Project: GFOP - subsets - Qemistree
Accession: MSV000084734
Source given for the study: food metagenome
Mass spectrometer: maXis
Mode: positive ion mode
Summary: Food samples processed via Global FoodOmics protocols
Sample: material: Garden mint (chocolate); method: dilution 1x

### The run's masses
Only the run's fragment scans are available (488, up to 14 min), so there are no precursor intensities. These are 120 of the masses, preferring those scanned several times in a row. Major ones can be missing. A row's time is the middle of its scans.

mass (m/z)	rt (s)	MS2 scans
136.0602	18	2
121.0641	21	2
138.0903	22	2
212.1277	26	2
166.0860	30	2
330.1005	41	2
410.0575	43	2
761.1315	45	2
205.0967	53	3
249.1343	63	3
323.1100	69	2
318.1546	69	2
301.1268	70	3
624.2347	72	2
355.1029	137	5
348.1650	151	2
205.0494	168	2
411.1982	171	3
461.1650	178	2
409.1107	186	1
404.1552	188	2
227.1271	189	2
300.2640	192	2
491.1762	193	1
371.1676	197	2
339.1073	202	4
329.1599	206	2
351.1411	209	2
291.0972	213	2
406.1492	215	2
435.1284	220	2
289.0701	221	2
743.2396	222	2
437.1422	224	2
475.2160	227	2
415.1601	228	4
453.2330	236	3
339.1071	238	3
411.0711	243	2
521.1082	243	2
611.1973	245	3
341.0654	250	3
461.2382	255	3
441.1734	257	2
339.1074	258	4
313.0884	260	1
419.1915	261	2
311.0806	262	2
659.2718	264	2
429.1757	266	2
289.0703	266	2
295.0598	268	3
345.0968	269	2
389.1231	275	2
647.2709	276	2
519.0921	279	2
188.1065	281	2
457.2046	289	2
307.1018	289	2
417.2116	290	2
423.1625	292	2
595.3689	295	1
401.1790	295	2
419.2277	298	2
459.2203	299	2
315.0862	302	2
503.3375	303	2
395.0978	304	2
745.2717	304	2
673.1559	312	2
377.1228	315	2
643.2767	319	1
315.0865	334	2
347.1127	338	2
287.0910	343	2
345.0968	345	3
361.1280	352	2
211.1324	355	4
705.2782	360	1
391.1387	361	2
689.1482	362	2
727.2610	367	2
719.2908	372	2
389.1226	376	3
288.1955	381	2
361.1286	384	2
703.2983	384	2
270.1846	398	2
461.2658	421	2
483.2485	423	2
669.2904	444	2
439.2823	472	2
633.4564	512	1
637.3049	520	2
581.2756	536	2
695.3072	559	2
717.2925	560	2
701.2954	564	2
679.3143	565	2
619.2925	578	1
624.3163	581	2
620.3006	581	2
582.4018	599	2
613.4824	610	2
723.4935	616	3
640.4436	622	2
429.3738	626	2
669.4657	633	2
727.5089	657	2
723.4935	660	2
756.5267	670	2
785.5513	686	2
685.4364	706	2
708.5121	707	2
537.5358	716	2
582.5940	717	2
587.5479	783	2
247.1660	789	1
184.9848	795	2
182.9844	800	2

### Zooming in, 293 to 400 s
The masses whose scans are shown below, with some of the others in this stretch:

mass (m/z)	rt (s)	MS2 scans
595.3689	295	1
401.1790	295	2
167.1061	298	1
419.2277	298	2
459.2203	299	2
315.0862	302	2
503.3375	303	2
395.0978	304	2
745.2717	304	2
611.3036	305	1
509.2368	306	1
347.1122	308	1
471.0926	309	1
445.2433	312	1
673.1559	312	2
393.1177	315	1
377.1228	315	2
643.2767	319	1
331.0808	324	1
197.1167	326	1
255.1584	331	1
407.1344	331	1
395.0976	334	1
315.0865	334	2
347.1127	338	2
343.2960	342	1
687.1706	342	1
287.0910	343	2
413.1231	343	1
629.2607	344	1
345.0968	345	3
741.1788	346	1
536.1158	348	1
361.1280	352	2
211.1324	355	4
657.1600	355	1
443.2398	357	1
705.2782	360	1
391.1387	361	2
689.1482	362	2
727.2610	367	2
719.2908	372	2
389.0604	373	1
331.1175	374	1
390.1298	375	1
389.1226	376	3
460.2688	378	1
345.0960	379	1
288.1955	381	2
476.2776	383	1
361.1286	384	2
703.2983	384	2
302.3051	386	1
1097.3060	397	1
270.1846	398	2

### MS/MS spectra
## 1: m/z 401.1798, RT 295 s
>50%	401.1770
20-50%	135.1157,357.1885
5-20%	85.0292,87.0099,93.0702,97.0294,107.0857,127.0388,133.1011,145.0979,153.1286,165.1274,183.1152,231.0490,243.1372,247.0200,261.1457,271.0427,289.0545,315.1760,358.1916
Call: Precursor loses CO2 to 357.1885. Peaks explained: 357.1885 C18H29O7+, 135.1157 C10H15+. Ion formula probably C19H29O9+. Estimated probability 0.79.
Ranked candidates for C19H30O10 [M+H-H2O]+:
  CC(C)C1=CC(OC2OC(COC(=O)CC(=O)O)C(O)C(O)C2O)C(C)(O)CC1: 0.10
  not listed: 0.90

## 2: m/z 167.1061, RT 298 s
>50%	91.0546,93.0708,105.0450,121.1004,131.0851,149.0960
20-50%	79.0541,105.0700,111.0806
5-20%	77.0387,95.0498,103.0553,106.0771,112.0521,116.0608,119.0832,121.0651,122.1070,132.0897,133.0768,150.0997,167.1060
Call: Precursor loses H2O to 149.0960, 2 H2O to 131.0851, CH2O2 to 121.1004. Fragments: 149.0960 C10H13O+, 121.1004 C9H13+. C10H15O2+; most likely C10H14O2 as [M+H]+. No structure assigned. Estimated probability 0.85.
Ranked candidates for C10H14O2 [M+H]+:
  Mintlactone, CC1=C2CCC(C)CC2OC1=O: 0.19
  not listed: 0.81

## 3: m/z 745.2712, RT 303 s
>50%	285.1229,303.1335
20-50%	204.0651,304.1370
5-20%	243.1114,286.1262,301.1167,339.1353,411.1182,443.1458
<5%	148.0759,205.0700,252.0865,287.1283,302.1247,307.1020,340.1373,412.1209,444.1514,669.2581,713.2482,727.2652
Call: Assigned product ions: 411.1182 C21H19N2O7+, 303.1335 C16H19N2O4+, 285.1229 C16H17N2O3+, 204.0651 C11H10NO3+. C38H41N4O12+; most likely C38H40N4O12 as [M+H]+. No structure assigned. Estimated probability 0.81. Likely class: Tetrapyrroles and derivatives.
Ranked candidates for C38H40N4O12 [M+H]+:
  COC(=O)C1C(=O)c2c([nH]c(Cc3[nH]c(C=O)c(C)c3CCOC(=O)CC(=O)O)c2C)C1c1[nH]c(C=C2NC(=O)C(C3CO3)=C2C)c(C)c1CCC(=O)O (in silico): 0.19
  not listed: 0.81

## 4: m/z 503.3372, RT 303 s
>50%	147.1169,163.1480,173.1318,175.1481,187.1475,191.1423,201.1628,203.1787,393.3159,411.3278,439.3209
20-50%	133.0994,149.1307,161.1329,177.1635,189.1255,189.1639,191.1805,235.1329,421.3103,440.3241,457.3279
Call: Precursor loses CH2O2 + H2O to 439.3209. Fragments: 203.1787 C15H23+, 191.1423 C13H19O+. [M+H]+ of C30H46O6; best candidate, uncertain: Medicagenic acid, CC1(C)CCC2(C(=O)O)CCC3(C)C(=CCC4C5(C)CC(O)C(O)C(C)(C(=O)O)C5CCC43C)C2C1. Estimated probability 0.68. Likely class: Prenol lipids.
Ranked candidates for C30H46O6 [M+H]+:
  Medicagenic acid, CC1(C)CCC2(C(=O)O)CCC3(C)C(=CCC4C5(C)CC(O)C(O)C(C)(C(=O)O)C5CCC43C)C2C1: 0.68
  not listed: 0.32

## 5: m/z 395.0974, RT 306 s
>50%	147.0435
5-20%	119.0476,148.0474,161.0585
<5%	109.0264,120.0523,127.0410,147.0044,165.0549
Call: Peaks explained: 161.0585 C10H9O2+, 147.0435 C9H7O2+, 119.0476 C8H7O+. Ion formula probably C18H19O10+. Estimated probability 0.85.

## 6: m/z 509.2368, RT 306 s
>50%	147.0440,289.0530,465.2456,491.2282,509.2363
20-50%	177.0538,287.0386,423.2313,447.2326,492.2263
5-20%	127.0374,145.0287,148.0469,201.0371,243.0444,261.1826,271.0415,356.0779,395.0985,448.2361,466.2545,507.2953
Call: Precursor loses CO2 to 465.2456. C24H38NaO10+; most likely C24H38O10 as [M+Na]+. No structure assigned. This scan alone may not settle the call. Estimated probability 0.89.

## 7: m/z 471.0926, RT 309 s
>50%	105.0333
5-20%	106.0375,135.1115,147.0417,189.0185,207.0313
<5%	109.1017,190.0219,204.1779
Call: By mass alone: 135.1115 C5H15N2O2+. Candidate ion formulas, none certain: C16H19N6O9S+, score 0.18; C21H21ClN2NaO7+, score 0.09. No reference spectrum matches.

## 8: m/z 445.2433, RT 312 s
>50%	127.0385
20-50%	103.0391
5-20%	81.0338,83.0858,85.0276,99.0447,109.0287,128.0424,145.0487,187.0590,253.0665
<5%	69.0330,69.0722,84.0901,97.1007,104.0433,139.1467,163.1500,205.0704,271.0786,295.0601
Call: Peaks explained: 127.0385 C6H7O3+, 109.0287 C6H5O2+, 103.0391 C4H7O3+, 85.0276 C4H5O2+. Ion formula probably C22H37O9+. Estimated probability 0.53.

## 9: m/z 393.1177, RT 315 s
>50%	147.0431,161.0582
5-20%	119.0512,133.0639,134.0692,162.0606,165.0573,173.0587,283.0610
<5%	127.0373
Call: Peaks explained: 161.0582 C10H9O2+, 147.0431 C9H7O2+, 133.0639 C9H9O+. Ion formula probably C19H21O9+. Estimated probability 0.76.

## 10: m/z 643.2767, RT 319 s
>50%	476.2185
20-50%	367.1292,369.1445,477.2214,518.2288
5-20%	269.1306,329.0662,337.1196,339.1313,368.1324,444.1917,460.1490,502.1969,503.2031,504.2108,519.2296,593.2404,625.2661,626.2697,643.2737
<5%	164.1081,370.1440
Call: Precursor loses H2O to 625.2661. Assigned product ions: 625.2661 C35H37N4O7+, 369.1445 C20H21N2O5+. Ion formula probably C35H39N4O8+. Estimated probability 0.76. Likely class: Tetrapyrroles and derivatives.
Ranked candidates for C35H38N4O8 [M+H]+:
  C=CC1=C(C)C(Cc2[nH]c(C3c4[nH]c(Cc5[nH]c(C=O)c(C=O)c5CC)c(C)c4C(=O)C3C(=O)OC)c(CCC(=O)O)c2C)NC1=O (in silico): 0.10
  not listed: 0.90

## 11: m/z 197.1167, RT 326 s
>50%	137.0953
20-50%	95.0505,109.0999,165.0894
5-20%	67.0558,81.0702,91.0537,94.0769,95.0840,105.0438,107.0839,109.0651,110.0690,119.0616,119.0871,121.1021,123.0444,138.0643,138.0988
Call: Precursor loses CH4O to 165.0894, C2H4O2 to 137.0953. Assigned ions: 165.0894 C10H13O2+, 137.0953 C9H13O+, 109.0999 C8H13+, 109.0651 C7H9O+, 91.0537 C7H7+, 81.0702 C6H9+. C11H17O3+; most likely C11H16O3 as [M+H]+. No structure assigned. Estimated probability 0.77.
Ranked candidates for C11H16O3 [M+H]+:
  methyl 2,6,6-trimethyl-4-oxocyclohex-2-ene-1-carboxylate, COC(=O)C1C(C)=CC(=O)CC1(C)C: 0.13
  COC(=O)C12CCC(CC1=O)C2(C)C: 0.09
  methyl 2-(2,5-dimethyl-6-oxocyclohexen-1-yl)acetate, COC(=O)CC1=C(C)CCC(C)C1=O: 0.05
  methyl 2-(1-ethyl-2-oxocyclohex-3-en-1-yl)acetate, CCC1(CC(=O)OC)CCC=CC1=O: 0.03
  methyl 2-(4-methyl-2-oxocyclohex-3-en-1-yl)propanoate, COC(=O)C(C)C1CCC(C)=CC1=O: 0.03
  not listed: 0.67

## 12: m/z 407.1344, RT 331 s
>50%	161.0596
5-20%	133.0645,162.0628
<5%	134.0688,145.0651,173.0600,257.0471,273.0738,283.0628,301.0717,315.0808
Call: Candidate ion formulas, none certain: C21H19N4O5+, score 0.24. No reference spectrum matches.

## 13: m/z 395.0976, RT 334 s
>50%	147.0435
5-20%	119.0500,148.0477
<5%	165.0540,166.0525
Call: Fragments: 165.0540 C9H9O3+, 147.0435 C9H7O2+. Ion formula probably C18H19O10+. Estimated probability 0.85.

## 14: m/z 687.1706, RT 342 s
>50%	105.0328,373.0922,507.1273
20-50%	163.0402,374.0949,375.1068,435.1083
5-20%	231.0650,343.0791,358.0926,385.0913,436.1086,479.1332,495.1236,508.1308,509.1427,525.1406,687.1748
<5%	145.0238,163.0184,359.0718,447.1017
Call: Candidate ion formulas, none certain: C28H35N2O16S+, score 0.08. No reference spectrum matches.

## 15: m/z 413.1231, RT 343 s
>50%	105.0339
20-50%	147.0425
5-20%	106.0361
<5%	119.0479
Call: Assigned ions: 147.0425 C9H7O2+, 119.0479 C8H7O+, 105.0339 C7H5O+. Ion formula probably C22H21O8+. Estimated probability 0.86.

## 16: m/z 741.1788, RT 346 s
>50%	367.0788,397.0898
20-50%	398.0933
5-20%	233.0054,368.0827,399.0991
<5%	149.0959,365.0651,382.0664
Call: Candidate ion formulas, none certain: C32H38O18P+, score 0.29. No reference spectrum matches.

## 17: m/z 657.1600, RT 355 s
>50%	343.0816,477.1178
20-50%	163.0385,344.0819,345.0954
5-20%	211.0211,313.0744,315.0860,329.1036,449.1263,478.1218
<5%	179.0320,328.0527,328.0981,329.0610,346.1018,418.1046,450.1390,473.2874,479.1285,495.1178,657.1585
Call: Candidate ion formulas, none certain: C27H33N2O15S+, score 0.13. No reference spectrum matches.

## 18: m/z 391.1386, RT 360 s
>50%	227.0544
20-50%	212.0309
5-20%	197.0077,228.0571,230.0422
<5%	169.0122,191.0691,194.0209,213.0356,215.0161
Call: Peaks explained: 227.0544 C10H11O6+, 197.0077 C8H5O6+. C20H23O8+; most likely C20H22O8 as [M+H]+. No structure assigned. Estimated probability 0.70.

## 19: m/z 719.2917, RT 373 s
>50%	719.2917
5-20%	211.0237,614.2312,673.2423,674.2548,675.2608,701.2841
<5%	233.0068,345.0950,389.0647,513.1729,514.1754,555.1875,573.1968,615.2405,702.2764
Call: Candidate ion formulas, none certain: C40H44N2NaO9+, score 0.32. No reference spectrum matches.

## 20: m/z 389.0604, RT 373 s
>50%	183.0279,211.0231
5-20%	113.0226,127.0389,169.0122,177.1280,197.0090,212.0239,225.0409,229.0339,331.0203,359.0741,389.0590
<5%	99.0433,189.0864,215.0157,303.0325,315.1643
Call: By mass alone: 113.0226 C5H5O3+. Candidate ion formulas, none certain: C17H13N2O9+, score 0.47. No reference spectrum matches.

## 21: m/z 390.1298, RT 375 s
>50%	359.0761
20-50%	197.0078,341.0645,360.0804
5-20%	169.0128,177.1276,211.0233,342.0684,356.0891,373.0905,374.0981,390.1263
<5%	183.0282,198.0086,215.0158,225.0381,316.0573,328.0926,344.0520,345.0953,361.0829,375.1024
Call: Candidate ion formulas, none certain: C18H20N3O7+, score 0.58; C19H24N3O2S2+, score 0.41. If right, neutral C18H19N3O7, [M+H]+. Under C18H20N3O7+: assigned ions: 374.0981 C17H16N3O7+, 197.0078 C8H5O6+, 169.0128 C7H5O5+. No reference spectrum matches.

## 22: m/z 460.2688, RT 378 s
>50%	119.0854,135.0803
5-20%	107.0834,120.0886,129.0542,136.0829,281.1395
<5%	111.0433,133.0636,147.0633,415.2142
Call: By mass alone: 119.0854 C9H11+. No confident formula. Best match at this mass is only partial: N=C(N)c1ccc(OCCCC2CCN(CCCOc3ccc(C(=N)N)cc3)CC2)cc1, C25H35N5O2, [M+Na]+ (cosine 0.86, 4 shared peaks).

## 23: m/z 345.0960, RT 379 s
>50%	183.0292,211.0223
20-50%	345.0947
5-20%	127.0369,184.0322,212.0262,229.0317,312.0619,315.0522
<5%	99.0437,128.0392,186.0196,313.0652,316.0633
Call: Peaks explained: 211.0223 C9H7O6+, 183.0292 C8H7O5+, 99.0437 C5H7O2+. C18H17O7+; most likely C18H16O7 as [M+H]+. No structure assigned. Estimated probability 0.82.

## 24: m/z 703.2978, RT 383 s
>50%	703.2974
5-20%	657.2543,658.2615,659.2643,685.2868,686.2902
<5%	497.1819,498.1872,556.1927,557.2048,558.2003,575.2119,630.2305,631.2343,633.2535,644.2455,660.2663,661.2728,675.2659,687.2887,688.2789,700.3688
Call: Precursor loses H2O to 685.2868, C2H6O to 657.2543. Candidate ion formulas, none certain: C37H43N4O10+, score 0.15. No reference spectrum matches.

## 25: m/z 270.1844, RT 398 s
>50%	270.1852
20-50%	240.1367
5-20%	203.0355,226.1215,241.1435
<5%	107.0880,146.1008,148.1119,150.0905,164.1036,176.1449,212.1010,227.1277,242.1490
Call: Candidate ion formulas, none certain: C18H24NO+, score 0.60. If right, neutral C18H23NO, [M+H]+. Under C18H24NO+: peaks explained: 240.1367 C16H18NO+, 226.1215 C15H16NO+, 148.1119 C10H14N+. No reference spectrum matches.

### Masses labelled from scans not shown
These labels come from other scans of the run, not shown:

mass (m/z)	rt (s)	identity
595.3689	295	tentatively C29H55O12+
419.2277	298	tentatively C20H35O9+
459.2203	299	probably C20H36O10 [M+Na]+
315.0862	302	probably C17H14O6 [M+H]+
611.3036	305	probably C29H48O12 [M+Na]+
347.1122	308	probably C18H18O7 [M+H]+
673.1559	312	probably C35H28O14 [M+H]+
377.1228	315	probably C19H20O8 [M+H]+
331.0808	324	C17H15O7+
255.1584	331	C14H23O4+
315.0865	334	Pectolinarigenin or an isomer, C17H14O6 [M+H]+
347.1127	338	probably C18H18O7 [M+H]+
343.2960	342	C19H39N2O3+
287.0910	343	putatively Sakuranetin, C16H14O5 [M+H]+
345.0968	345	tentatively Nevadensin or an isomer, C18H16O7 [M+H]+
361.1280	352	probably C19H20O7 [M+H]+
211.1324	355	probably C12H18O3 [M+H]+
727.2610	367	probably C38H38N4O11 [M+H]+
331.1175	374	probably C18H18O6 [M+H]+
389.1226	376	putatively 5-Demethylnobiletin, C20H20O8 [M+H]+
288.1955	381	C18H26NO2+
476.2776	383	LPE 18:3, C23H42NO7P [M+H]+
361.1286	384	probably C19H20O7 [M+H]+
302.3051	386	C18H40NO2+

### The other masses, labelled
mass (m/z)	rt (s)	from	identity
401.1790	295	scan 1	tentatively C19H29O9+
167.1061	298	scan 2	probably C10H14O2 [M+H]+
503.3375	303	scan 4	tentatively Medicagenic acid, C30H46O6 [M+H]+
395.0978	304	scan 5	tentatively C18H19O10+
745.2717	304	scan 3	probably C38H40N4O12 [M+H]+
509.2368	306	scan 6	probably C24H38O10 [M+Na]+
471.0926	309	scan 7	not assigned
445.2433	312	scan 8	tentatively C22H37O9+
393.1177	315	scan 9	tentatively C19H21O9+
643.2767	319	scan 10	tentatively C35H39N4O8+
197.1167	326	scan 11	probably C11H16O3 [M+H]+
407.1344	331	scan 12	not assigned
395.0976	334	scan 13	tentatively C18H19O10+
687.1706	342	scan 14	not assigned
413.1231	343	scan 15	tentatively C22H21O8+
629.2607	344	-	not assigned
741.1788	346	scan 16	not assigned
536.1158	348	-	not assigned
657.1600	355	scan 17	not assigned
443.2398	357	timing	probably [2M+Na]+ of the molecule that gives 211.1324 (C12H18O3)
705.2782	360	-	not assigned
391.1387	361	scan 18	probably C20H22O8 [M+H]+
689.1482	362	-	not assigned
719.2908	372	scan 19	not assigned
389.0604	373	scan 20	not assigned
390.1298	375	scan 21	not assigned
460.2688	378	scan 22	not assigned
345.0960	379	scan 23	probably C18H16O7 [M+H]+
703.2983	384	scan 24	not assigned
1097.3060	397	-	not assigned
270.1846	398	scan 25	not assigned

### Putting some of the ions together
- At 355 s, 2 masses probably come from one molecule, C12H18O3: 211.1324 [M+H]+ and 443.2398 [2M+Na]+.